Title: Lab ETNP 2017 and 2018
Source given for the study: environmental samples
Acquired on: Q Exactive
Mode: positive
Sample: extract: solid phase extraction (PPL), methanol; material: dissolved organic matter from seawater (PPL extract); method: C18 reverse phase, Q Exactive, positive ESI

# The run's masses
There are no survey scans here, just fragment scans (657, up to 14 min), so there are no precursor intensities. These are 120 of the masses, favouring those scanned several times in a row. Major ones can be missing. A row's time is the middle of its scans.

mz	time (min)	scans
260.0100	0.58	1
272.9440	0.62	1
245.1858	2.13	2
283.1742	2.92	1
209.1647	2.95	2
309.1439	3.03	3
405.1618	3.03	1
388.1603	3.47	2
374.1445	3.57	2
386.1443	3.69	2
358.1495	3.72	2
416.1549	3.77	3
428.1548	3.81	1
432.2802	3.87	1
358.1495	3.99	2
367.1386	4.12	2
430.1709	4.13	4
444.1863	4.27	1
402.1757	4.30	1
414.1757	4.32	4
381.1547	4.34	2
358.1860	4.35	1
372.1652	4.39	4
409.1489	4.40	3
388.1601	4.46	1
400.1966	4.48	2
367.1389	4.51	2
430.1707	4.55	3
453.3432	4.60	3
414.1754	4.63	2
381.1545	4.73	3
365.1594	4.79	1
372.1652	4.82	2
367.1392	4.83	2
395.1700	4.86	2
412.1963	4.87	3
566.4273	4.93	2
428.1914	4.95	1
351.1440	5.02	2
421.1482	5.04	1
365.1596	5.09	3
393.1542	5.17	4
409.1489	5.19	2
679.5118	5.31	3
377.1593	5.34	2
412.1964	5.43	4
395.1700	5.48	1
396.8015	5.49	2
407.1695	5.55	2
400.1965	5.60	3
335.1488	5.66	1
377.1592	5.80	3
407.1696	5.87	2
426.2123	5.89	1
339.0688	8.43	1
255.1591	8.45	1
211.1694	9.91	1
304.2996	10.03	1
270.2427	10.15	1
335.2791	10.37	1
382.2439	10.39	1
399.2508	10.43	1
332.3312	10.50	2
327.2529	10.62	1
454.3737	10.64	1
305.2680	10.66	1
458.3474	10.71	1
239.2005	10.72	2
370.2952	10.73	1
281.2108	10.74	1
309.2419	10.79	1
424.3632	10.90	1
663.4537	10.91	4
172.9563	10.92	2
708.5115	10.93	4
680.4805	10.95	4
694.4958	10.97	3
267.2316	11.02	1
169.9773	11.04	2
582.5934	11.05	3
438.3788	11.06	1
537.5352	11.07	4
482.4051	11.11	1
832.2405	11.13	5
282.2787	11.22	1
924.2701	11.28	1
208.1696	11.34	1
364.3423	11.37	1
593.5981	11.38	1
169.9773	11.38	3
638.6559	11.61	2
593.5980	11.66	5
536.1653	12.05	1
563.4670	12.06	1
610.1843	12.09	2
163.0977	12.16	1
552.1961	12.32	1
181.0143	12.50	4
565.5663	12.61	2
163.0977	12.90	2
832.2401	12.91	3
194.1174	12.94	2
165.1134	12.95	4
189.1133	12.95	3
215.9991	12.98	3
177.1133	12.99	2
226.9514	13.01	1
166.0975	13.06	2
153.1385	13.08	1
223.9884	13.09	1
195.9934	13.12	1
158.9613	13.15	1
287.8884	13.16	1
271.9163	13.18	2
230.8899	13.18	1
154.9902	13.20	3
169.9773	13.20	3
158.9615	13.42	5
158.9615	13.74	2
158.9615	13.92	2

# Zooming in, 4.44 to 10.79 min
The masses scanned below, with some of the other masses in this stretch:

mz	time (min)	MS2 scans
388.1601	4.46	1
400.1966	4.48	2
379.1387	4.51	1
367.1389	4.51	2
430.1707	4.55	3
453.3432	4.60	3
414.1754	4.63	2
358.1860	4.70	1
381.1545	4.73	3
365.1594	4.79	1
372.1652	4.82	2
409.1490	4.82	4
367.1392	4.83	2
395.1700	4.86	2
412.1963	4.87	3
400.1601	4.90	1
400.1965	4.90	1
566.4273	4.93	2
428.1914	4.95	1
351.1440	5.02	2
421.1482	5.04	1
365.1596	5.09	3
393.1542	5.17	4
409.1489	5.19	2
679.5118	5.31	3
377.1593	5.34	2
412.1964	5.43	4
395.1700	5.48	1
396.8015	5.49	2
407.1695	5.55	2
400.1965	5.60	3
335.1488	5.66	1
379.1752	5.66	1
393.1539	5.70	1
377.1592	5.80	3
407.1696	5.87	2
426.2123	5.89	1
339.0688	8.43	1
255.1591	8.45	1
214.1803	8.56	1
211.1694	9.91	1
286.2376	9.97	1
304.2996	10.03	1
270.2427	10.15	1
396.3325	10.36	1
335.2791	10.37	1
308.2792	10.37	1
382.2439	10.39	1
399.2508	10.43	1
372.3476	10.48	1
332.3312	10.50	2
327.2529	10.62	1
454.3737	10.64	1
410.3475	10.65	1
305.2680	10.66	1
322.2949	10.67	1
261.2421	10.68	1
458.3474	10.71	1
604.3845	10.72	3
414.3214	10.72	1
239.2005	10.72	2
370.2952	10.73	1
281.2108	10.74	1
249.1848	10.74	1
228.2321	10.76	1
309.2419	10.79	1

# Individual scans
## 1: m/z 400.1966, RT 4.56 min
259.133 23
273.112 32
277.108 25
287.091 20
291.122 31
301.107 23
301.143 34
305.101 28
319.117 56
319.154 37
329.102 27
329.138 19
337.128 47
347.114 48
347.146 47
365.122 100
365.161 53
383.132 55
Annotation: C19H30NO8+; most likely C19H26O8 as [M+NH4]+. No structure assigned. (p = 0.94).
Annotated peaks: 365.161 = C19H25O7+ (H2O + NH3 lost) | 337.128 = C17H21O7+ | 329.138 = C19H21O5+ | 319.154 = C18H23O5+ | 319.117 = C17H19O6+ | 305.101 = C16H17O6+ | 301.143 = C18H21O4+ | 301.107 = C17H17O5+ | 291.122 = C16H19O5+ | 287.091 = C16H15O5+ | 273.112 = C16H17O4+ | 259.133 = C16H19O3+

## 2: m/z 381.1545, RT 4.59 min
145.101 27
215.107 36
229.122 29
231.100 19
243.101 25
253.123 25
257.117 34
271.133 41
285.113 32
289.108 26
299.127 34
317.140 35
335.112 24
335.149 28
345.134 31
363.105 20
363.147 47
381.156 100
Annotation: C19H25O8+; most likely C19H24O8 as [M+H]+. No structure assigned. (p = 0.95).
Annotated peaks: 381.156 = C19H25O8+ precursor | 345.134 = C19H21O6+ (2 H2O lost) | 335.149 = C18H23O6+ (CH2O2 lost) | 335.112 = C17H19O7+ (C2H6O lost) | 299.127 = C18H19O4+ | 289.108 = C16H17O5+ (C3H8O3 lost) | 285.113 = C17H17O4+ | 271.133 = C17H19O3+ | 257.117 = C16H17O3+ | 253.123 = C17H17O2+ | 243.101 = C15H15O3+ | 229.122 = C15H17O2+ | 215.107 = C14H15O2+ | 145.101 = C11H13+

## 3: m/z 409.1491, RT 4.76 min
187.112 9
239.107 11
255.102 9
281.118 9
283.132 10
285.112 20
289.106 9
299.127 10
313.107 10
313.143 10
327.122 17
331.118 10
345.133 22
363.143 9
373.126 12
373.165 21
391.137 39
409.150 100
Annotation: Likely Eurycomanone, C=C1C(O)C2(O)OCC34C(CC5C(C)=CC(=O)C(O)C5(C)C23)OC(=O)C(O)C14O or a close isomer (C20H24O9, [M+H]+). (p = 0.80).
Chance of each structure for C20H24O9 [M+H]+: Eurycomanone, C=C1C(O)C2(O)OCC34C(CC5C(C)=CC(=O)C(O)C5(C)C23)OC(=O)C(O)C14O (0.44) | CC1=CC(=O)C(O)C2(C)C1CC1OC(=O)C(O)C3(O)C(C)C4(O)C(=O)OCC13C42 (0.13) | COC(=O)C(C)C1OC(=O)C=C2C1C(O)C1OC(=O)C3(C)C(O)C4OC4C2(C)C13 (in silico) (0.04) | other (0.39)
Annotated peaks: 409.150 = C20H25O9+ precursor | 391.137 = C20H23O8+ (H2O lost) | 363.143 = C19H23O7+ (CH2O2 lost) | 345.133 = C19H21O6+ (CH2O2 + H2O lost) | 331.118 = C18H19O6+ (C2H6O3 lost) | 327.122 = C19H19O5+ | 313.143 = C19H21O4+ (CH4O5 lost) | 313.107 = C18H17O5+ | 299.127 = C18H19O4+ | 289.106 = C16H17O5+ | 285.112 = C17H17O4+ | 283.132 = C18H19O3+ | 281.118 = C18H17O3+ | 255.102 = C16H15O3+ | 239.107 = C16H15O2+ | 187.112 = C13H15O+

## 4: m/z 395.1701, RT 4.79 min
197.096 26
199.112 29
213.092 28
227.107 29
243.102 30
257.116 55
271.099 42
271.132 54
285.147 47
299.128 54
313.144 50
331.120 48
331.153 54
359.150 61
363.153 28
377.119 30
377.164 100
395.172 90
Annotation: C20H27O8+; most likely C20H26O8 as [M+H]+. No structure assigned. (p = 0.72). Likely class: Prenol lipids.
Annotated peaks: 395.172 = C20H27O8+ precursor | 359.150 = C20H23O6+ (2 H2O lost) | 331.153 = C19H23O5+ (CH2O2 + H2O lost) | 313.144 = C19H21O4+ | 299.128 = C18H19O4+ | 271.132 = C17H19O3+ | 257.116 = C16H17O3+ | 243.102 = C15H15O3+ | 227.107 = C15H15O2+ | 199.112 = C14H15O+ | 197.096 = C14H13O+

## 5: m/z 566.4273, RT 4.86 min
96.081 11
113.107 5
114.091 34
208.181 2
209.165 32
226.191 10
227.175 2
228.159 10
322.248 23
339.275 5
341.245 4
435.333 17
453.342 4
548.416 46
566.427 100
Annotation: Tentatively O=C1CCCCCNC(=O)CCCCCNC(=O)CCCCCNC(=O)CCCCCNC(=O)CCCCCN1 (C30H55N5O5, [M+H]+). (p = 0.58).
Chance of each structure for C30H55N5O5 [M+H]+: O=C1CCCCCNC(=O)CCCCCNC(=O)CCCCCNC(=O)CCCCCNC(=O)CCCCCN1 (0.58) | other (0.42)
Annotated peaks: 566.427 = C30H56N5O5+ precursor | 548.416 = C30H54N5O4+ (H2O lost) | 453.342 = C24H45N4O4+ | 435.333 = C24H43N4O3+ | 339.275 = C18H35N4O2+ | 322.248 = C18H32N3O2+ | 228.159 = C12H22NO3+ | 227.175 = C12H23N2O2+ | 226.191 = C12H24N3O+ | 209.165 = C12H21N2O+ | 208.181 = C12H22N3+ | 114.091 = C6H12NO+ | 113.107 = C6H13N2+ | 96.081 = C6H10N+

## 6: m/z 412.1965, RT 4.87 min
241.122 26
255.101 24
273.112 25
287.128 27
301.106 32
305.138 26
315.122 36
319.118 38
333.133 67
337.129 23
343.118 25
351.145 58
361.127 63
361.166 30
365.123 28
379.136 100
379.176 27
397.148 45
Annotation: Elutes with scan 4, and together they fit one molecule, C20H26O8, as [M+H]+ there and [M+NH4]+ here. So this ion is probably C20H30NO8+.
Annotated peaks: 351.145 = C18H23O7+ (C2H7NO lost) | 337.129 = C17H21O7+ (C3H9NO lost) | 333.133 = C18H21O6+ | 319.118 = C17H19O6+ | 315.122 = C18H19O5+ | 305.138 = C17H21O5+ | 301.106 = C17H17O5+ | 287.128 = C17H19O4+

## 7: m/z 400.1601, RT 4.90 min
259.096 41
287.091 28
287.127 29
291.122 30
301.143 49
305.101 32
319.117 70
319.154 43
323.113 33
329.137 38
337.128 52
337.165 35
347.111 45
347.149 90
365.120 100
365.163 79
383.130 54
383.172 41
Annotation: C18H26NO9+; most likely C18H22O9 as [M+NH4]+. No structure assigned. (p = 0.98).
Annotated peaks: 347.111 = C18H19O7+ (2 H2O + NH3 lost) | 337.128 = C17H21O7+ (CH5NO2 lost) | 323.113 = C16H19O7+ (C2H7NO2 lost) | 319.117 = C17H19O6+ | 305.101 = C16H17O6+ | 291.122 = C16H19O5+ | 287.127 = C17H19O4+ | 287.091 = C16H15O5+ | 259.096 = C15H15O4+

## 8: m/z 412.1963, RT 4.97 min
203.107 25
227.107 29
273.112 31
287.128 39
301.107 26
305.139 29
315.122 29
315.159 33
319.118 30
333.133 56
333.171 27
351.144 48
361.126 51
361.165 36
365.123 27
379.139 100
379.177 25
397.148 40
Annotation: Appears at about the same time as scan 4, and together they fit one molecule, C20H26O8, as [M+H]+ there and [M+NH4]+ here. That would make the ion C20H30NO8+.
Annotated peaks: 351.144 = C18H23O7+ (C2H7NO lost) | 333.171 = C19H25O5+ (CH5NO3 lost) | 333.133 = C18H21O6+ | 319.118 = C17H19O6+ | 315.159 = C19H23O4+ | 315.122 = C18H19O5+ | 305.139 = C17H21O5+ | 301.107 = C17H17O5+ | 287.128 = C17H19O4+ | 203.107 = C13H15O2+

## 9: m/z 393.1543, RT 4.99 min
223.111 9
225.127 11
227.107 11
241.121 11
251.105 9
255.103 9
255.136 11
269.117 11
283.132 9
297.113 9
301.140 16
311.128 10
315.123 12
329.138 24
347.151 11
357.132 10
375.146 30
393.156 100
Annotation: The ion is C20H25O8+. (p = 0.92).
Annotated peaks: 393.156 = C20H25O8+ precursor | 357.132 = C20H21O6+ (2 H2O lost) | 329.138 = C19H21O5+ (CH2O2 + H2O lost) | 315.123 = C18H19O5+ (C2H6O3 lost) | 311.128 = C19H19O4+ | 297.113 = C18H17O4+ | 283.132 = C18H19O3+ | 269.117 = C17H17O3+ | 255.103 = C16H15O3+ | 241.121 = C16H17O2+ | 227.107 = C15H15O2+ | 225.127 = C16H17O+ | 223.111 = C16H15O+

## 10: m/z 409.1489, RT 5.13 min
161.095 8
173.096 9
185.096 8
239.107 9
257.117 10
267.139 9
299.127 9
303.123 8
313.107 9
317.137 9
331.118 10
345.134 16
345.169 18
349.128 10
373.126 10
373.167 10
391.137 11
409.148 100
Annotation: C20H25O9+; most likely C20H24O9 as [M+H]+. No structure assigned. (p = 0.77).
Annotated peaks: 409.148 = C20H25O9+ precursor | 391.137 = C20H23O8+ (H2O lost) | 373.126 = C20H21O7+ (2 H2O lost) | 349.128 = C18H21O7+ (C2H4O2 lost) | 345.134 = C19H21O6+ (CH2O2 + H2O lost) | 331.118 = C18H19O6+ (C2H6O3 lost) | 317.137 = C18H21O5+ (C2H4O4 lost) | 313.107 = C18H17O5+ | 303.123 = C17H19O5+ | 299.127 = C18H19O4+ | 267.139 = C18H19O2+ | 257.117 = C16H17O3+ | 239.107 = C16H15O2+ | 185.096 = C13H13O+ | 173.096 = C12H13O+ | 161.095 = C11H13O+

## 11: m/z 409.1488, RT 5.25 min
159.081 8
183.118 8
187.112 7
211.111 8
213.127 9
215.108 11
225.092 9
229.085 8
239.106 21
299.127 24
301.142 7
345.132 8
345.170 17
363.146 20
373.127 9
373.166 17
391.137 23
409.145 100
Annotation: Precursor loses 2 H2O to 373.127, CH2O2 + H2O to 345.132, C6H12O6 to 229.085.

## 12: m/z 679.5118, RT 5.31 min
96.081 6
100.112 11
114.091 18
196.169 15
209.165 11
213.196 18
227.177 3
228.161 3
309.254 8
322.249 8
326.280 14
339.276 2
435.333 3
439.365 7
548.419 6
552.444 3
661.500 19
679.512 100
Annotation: Ion formula probably C36H67N6O6+. (p = 0.82).
Annotated peaks: 679.512 = C36H67N6O6+ precursor | 661.500 = C36H65N6O5+ (H2O lost) | 439.365 = C24H47N4O3+ | 435.333 = C24H43N4O3+ | 339.276 = C18H35N4O2+ | 326.280 = C18H36N3O2+ | 322.249 = C18H32N3O2+ | 309.254 = C18H33N2O2+ | 228.161 = C12H22NO3+ | 213.196 = C12H25N2O+ | 209.165 = C12H21N2O+ | 196.169 = C12H22NO+ | 114.091 = C6H12NO+ | 100.112 = C6H14N+ | 96.081 = C6H10N+

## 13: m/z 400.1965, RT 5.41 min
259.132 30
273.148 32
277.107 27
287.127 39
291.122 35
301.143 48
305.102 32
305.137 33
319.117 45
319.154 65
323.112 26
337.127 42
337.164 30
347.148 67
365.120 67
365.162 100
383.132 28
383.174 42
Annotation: C19H30NO8+; most likely C19H26O8 as [M+NH4]+. No structure assigned. (p = 0.96).
Annotated peaks: 347.148 = C19H23O6+ (2 H2O + NH3 lost) | 337.164 = C18H25O6+ (CH5NO2 lost) | 337.127 = C17H21O7+ | 323.112 = C16H19O7+ | 319.154 = C18H23O5+ | 319.117 = C17H19O6+ | 305.137 = C17H21O5+ | 305.102 = C16H17O6+ | 301.143 = C18H21O4+ | 291.122 = C16H19O5+ | 287.127 = C17H19O4+ | 273.148 = C17H21O3+ | 259.132 = C16H19O3+

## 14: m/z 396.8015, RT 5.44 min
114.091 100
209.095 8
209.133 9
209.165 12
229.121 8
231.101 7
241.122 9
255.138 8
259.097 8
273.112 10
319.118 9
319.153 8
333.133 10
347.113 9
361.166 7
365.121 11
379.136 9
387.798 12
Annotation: By mass alone: 114.091 C6H12NO+.

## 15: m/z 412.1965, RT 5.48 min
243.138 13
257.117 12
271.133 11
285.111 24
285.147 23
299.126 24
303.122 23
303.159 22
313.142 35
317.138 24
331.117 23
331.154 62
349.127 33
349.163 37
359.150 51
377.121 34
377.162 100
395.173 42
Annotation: C20H30NO8+; most likely C20H26O8 as [M+NH4]+. No structure assigned. (p = 0.96).
Annotated peaks: 359.150 = C20H23O6+ (2 H2O + NH3 lost) | 349.163 = C19H25O6+ (CH5NO2 lost) | 349.127 = C18H21O7+ | 331.154 = C19H23O5+ | 331.117 = C18H19O6+ | 317.138 = C18H21O5+ | 313.142 = C19H21O4+ | 303.159 = C18H23O4+ | 303.122 = C17H19O5+ | 285.111 = C17H17O4+ | 271.133 = C17H19O3+ | 243.138 = C16H19O2+

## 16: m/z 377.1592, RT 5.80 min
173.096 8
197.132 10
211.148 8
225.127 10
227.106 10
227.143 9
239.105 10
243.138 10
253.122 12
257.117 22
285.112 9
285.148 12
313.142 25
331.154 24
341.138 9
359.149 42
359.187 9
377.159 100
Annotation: C20H25O7+; most likely C20H24O7 as [M+H]+. No structure assigned. (p = 0.85).
Chance of each structure for C20H24O7 [M+H]+: Ailanthone, C=C1C(O)C2(O)OCC34C(CC5C(C)=CC(=O)C(O)C5(C)C23)OC(=O)CC14 (0.32) | Shinjudilactone, CC1=CC(=O)C(O)C2(C)C1CC1OC(=O)CC3C(C)C4(O)C(=O)OCC13C42 (0.16) | CC1C(=O)OC2CC34C5CC(C(C)(C)C)C36CC(=O)OC6OC4(C(=O)O5)C21 (0.03) | other (0.49)
Annotated peaks: 377.159 = C20H25O7+ precursor | 359.149 = C20H23O6+ (H2O lost) | 341.138 = C20H21O5+ (2 H2O lost) | 331.154 = C19H23O5+ (CH2O2 lost) | 285.148 = C18H21O3+ (C2H4O4 lost) | 285.112 = C17H17O4+ (C3H8O3 lost) | 257.117 = C16H17O3+ | 253.122 = C17H17O2+ | 243.138 = C16H19O2+ | 227.143 = C16H19O+ | 227.106 = C15H15O2+ | 225.127 = C16H17O+ | 211.148 = C16H19+ | 197.132 = C15H17+ | 173.096 = C12H13O+

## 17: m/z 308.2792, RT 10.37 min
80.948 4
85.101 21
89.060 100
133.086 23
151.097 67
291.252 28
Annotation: [M+NH4]+ of C16H34O4; a weak lead is 2-[2-(2-decoxyethoxy)ethoxy]ethanol, CCCCCCCCCCOCCOCCOCCO or something close to it. (p = 0.56). Likely class: Organooxygen compounds.
Annotated peaks: 291.252 = C16H35O4+ (NH3 lost) | 151.097 = C6H15O4+ | 85.101 = C6H13+

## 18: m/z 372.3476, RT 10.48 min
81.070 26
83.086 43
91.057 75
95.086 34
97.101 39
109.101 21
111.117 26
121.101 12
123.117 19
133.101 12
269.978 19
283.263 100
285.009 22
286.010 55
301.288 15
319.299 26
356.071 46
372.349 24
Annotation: C22H46NO3+; most likely C22H45NO3 as [M+H]+. No structure assigned. (p = 0.89).
Annotated peaks: 372.349 = C22H46NO3+ precursor | 319.299 = C22H39O+ (2 H2O + NH3 lost) | 301.288 = C22H37+ | 283.263 = C18H35O2+ (C4H11NO lost) | 133.101 = C10H13+ | 123.117 = C9H15+ | 121.101 = C9H13+ | 111.117 = C8H15+ | 109.101 = C8H13+ | 97.101 = C7H13+ | 95.086 = C7H11+ | 83.086 = C6H11+ | 81.070 = C6H9+

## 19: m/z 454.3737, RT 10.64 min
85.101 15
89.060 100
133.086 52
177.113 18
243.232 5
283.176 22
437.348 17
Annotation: [M+NH4]+ of C23H48O7; a weak lead is CCCCCCCCCCCOCCOCCOCCOCCOCCOCCO or something close to it. (p = 0.66). Likely class: Organooxygen compounds.
Annotated peaks: 437.348 = C23H49O7+ (NH3 lost) | 283.176 = C12H27O7+ | 243.232 = C15H31O2+ | 177.113 = C8H17O4+ | 133.086 = C6H13O3+ | 89.060 = C4H9O2+ | 85.101 = C6H13+

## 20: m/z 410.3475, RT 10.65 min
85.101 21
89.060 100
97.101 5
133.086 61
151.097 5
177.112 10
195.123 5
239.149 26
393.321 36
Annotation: [M+NH4]+ of C21H44O6; a weak lead is 2-[2-[2-[2-(2-undecoxyethoxy)ethoxy]ethoxy]ethoxy]ethanol, CCCCCCCCCCCOCCOCCOCCOCCOCCO or something close to it. (p = 0.66). Likely class: Organooxygen compounds.
Annotated peaks: 393.321 = C21H45O6+ (NH3 lost) | 239.149 = C10H23O6+ | 195.123 = C8H19O5+ | 151.097 = C6H15O4+ | 97.101 = C7H13+ | 85.101 = C6H13+

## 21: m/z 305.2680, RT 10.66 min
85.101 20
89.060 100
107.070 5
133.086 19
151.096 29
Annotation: Likely 2-[2-(2-undecoxyethoxy)ethoxy]ethanol, CCCCCCCCCCCOCCOCCOCCO or a close isomer (C17H36O4, [M+H]+). (p = 0.71). Likely class: Organooxygen compounds.
Annotated peaks: 151.096 = C6H15O4+ | 107.070 = C4H11O3+ | 85.101 = C6H13+

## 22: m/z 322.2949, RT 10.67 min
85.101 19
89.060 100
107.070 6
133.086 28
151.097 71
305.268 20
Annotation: Elutes with scan 21, and the two masses fit one molecule, C17H36O4, as [M+H]+ there and [M+NH4]+ here. [M+NH4]+ of C17H36O4; a weak lead is 2-[2-(2-undecoxyethoxy)ethoxy]ethanol, CCCCCCCCCCCOCCOCCOCCO or something close to it. (p = 0.69). Likely class: Organooxygen compounds.
Annotated peaks: 305.268 = C17H37O4+ (NH3 lost) | 151.097 = C6H15O4+ | 107.070 = C4H11O3+ | 85.101 = C6H13+

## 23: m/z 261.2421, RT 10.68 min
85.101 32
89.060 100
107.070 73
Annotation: Likely 2-(2-undecoxyethoxy)ethanol, CCCCCCCCCCCOCCOCCO or a close isomer (C15H32O3, [M+H]+). (p = 0.72). Likely class: Organooxygen compounds.
Annotated peaks: 107.070 = C4H11O3+ | 85.101 = C6H13+

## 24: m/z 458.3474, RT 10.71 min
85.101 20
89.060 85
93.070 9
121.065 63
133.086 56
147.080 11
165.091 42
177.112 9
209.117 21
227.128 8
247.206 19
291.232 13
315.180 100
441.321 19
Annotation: C25H48NO6+; most likely C25H44O6 as [M+NH4]+. No structure assigned. (p = 1.00). Likely class: Benzene and substituted derivatives.
Chance of each structure for C25H44O6 [M+NH4]+: CCCCCCC(C)(C)c1ccc(OCCOCCOCCOCCOCCO)cc1 (0.28) | CCCCCCCCCc1ccc(OCCOCCOCCOCCOCCO)cc1 (0.14) | other (0.58)
Annotated peaks: 441.321 = C25H45O6+ (NH3 lost) | 315.180 = C16H27O6+ | 247.206 = C17H27O+ | 227.128 = C12H19O4+ | 209.117 = C12H17O3+ | 165.091 = C10H13O2+ | 147.080 = C10H11O+ | 121.065 = C8H9O+ | 93.070 = C7H9+ | 85.101 = C6H13+

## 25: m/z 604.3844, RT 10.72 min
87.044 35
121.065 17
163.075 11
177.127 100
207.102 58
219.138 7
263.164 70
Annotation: [M+NH4]+ of C34H50O8, probably Cc1cc(CCC(=O)OCCOCCOCCOC(=O)CCc2cc(C)c(O)c(C(C)(C)C)c2)cc(C(C)(C)C)c1O. (p = 0.85). Likely class: Benzene and substituted derivatives.
Chance of each structure for C34H50O8 [M+NH4]+: Cc1cc(CCC(=O)OCCOCCOCCOC(=O)CCc2cc(C)c(O)c(C(C)(C)C)c2)cc(C(C)(C)C)c1O (0.85) | other (0.15)
Annotated peaks: 263.164 = C16H23O3+ from *CCOC(=O)CCc1cc(C)c(O)c(C(C)(C)C)c1 | 219.138 = C14H19O2+ from *C(=O)CCc1cc(C)c(O)c(C(C)(C)C)c1 | 207.102 = C12H15O3+ | 177.127 = C12H17O+ from *Cc1cc(C)c(O)c(C(C)(C)C)c1 | 163.075 = C10H11O2+ | 121.065 = C8H9O+ | 87.044 = C4H7O2+

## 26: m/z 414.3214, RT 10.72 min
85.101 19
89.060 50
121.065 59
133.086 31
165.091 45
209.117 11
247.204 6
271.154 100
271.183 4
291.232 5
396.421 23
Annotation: C23H44NO5+; most likely C23H40O5 as [M+NH4]+. No structure assigned. (p = 0.98).
Annotated peaks: 271.154 = C14H23O5+ | 209.117 = C12H17O3+ | 165.091 = C10H13O2+ | 121.065 = C8H9O+ | 85.101 = C6H13+

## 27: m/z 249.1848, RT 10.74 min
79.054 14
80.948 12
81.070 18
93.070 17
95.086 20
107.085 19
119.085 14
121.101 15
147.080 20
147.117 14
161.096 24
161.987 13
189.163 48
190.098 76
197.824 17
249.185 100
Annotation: Ion formula probably C16H25O2+. (p = 0.90).
Chance of each structure: Canangalia H, COC(=O)C=C(C)CCC1C(C)(O)CCC(O)C1(C)C as [M+H-2H2O]+ (0.14) | C=C1CC(OC(C)=O)C(C)(C)CC2=C(C)CCC12 as [M+H]+ (0.07) | (4-ethyl-4-tetracyclo[6.2.1.13,6.02,7]dodecanyl) acetate, CCC1(OC(C)=O)CC2CC1C1C3CCC(C3)C21 as [M+H]+ (0.03) | other (0.76)
Annotated peaks: 249.185 = C16H25O2+ precursor | 189.163 = C14H21+ (C2H4O2 lost) | 161.096 = C11H13O+ (C5H12O lost) | 147.117 = C11H15+ | 147.080 = C10H11O+ | 121.101 = C9H13+ | 119.085 = C9H11+ | 107.085 = C8H11+ | 95.086 = C7H11+ | 93.070 = C7H9+ | 81.070 = C6H9+ | 79.054 = C6H7+

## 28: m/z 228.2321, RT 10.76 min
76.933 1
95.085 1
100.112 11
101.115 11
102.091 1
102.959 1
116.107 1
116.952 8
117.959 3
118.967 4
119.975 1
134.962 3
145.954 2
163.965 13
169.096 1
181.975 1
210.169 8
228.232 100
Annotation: The ion is C14H30NO+. This scan alone may not settle the call.

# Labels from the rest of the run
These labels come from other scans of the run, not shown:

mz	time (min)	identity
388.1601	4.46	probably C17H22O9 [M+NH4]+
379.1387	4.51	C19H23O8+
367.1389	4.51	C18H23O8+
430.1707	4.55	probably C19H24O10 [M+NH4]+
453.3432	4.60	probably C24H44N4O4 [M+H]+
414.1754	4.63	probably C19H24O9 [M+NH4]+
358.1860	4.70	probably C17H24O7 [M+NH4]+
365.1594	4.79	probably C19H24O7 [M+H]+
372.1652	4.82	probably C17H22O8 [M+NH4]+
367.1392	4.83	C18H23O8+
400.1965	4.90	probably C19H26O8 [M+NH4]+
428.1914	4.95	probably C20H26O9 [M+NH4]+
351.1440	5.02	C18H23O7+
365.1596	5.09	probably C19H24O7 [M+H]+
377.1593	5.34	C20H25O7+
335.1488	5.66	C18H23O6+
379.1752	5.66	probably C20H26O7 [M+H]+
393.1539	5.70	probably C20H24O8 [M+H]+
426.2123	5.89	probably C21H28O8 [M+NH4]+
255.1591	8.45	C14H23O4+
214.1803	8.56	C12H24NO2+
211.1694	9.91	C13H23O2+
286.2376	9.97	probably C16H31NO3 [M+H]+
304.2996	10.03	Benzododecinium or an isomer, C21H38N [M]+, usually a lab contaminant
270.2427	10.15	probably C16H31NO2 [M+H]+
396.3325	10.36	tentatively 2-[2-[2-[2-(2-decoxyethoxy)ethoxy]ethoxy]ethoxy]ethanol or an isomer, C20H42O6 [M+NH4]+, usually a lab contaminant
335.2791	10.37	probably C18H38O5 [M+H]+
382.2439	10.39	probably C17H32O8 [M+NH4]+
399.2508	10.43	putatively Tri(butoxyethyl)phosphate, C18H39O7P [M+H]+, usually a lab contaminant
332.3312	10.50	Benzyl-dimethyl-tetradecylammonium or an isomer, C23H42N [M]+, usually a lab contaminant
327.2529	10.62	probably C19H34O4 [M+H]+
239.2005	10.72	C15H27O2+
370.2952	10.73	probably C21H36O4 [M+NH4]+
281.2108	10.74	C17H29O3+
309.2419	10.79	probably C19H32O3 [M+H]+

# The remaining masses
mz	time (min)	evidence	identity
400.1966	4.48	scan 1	probably C19H26O8 [M+NH4]+
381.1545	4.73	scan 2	probably C19H24O8 [M+H]+
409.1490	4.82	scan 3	likely Eurycomanone or an isomer, C20H24O9 [M+H]+
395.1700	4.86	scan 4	probably C20H26O8 [M+H]+
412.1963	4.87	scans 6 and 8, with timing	probably [M+NH4]+ of the molecule that gives 395.1700 (C20H26O8)
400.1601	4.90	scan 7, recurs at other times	probably C18H22O9 [M+NH4]+ (perhaps background, or a peak's tail)
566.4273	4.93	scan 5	tentatively O=C1CCCCCNC(=O)CCCCCNC(=O)CCCCCNC(=O)CCCCCNC(=O)CCCCCN1, C30H55N5O5 [M+H]+, usually a lab contaminant
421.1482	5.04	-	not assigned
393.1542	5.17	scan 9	C20H25O8+
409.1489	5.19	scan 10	probably C20H24O9 [M+H]+
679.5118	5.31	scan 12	tentatively C36H67N6O6+
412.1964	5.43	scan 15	probably C20H26O8 [M+NH4]+
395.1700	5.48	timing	probably [M+H]+ of the molecule that gives 412.1964 (C20H26O8)
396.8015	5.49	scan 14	not assigned
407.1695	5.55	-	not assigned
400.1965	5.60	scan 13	probably C19H26O8 [M+NH4]+
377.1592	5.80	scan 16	probably C20H24O7 [M+H]+
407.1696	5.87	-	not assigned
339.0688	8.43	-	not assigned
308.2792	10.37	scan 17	tentatively 2-[2-(2-decoxyethoxy)ethoxy]ethanol or an isomer, C16H34O4 [M+NH4]+, usually a lab contaminant
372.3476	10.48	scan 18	probably C22H45NO3 [M+H]+
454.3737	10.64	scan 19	tentatively CCCCCCCCCCCOCCOCCOCCOCCOCCOCCO or an isomer, C23H48O7 [M+NH4]+, usually a lab contaminant
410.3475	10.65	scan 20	tentatively 2-[2-[2-[2-(2-undecoxyethoxy)ethoxy]ethoxy]ethoxy]ethanol or an isomer, C21H44O6 [M+NH4]+, usually a lab contaminant
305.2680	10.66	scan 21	likely 2-[2-(2-undecoxyethoxy)ethoxy]ethanol or an isomer, C17H36O4 [M+H]+, usually a lab contaminant
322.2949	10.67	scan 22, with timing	probably [M+NH4]+ of the molecule that gives 305.2680 (likely 2-[2-(2-undecoxyethoxy)ethoxy]ethanol or an isomer), usually a lab contaminant
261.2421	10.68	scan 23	likely 2-(2-undecoxyethoxy)ethanol or an isomer, C15H32O3 [M+H]+, usually a lab contaminant
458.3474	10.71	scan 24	probably C25H44O6 [M+NH4]+
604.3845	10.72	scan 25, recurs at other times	likely Cc1cc(CCC(=O)OCCOCCOCCOC(=O)CCc2cc(C)c(O)c(C(C)(C)C)c2)cc(C(C)(C)C)c1O, C34H50O8 [M+NH4]+, usually a lab contaminant (perhaps background, or a peak's tail)
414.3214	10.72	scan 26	probably C23H40O5 [M+NH4]+
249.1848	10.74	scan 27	tentatively C16H25O2+
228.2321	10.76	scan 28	probably C14H30NO+

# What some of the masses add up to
- At 4.86 min, 2 masses probably come from one molecule, C20H26O8: 395.1700 [M+H]+ and 412.1963 [M+NH4]+.
- At 5.43 min, 2 masses probably come from one molecule, C20H26O8: 412.1964 [M+NH4]+ and 395.1700 [M+H]+.
- At 10.66 min, 2 masses probably come from one molecule, likely 2-[2-(2-undecoxyethoxy)ethoxy]ethanol or an isomer (C17H36O4), usually a lab contaminant: 305.2680 [M+H]+ and 322.2949 [M+NH4]+.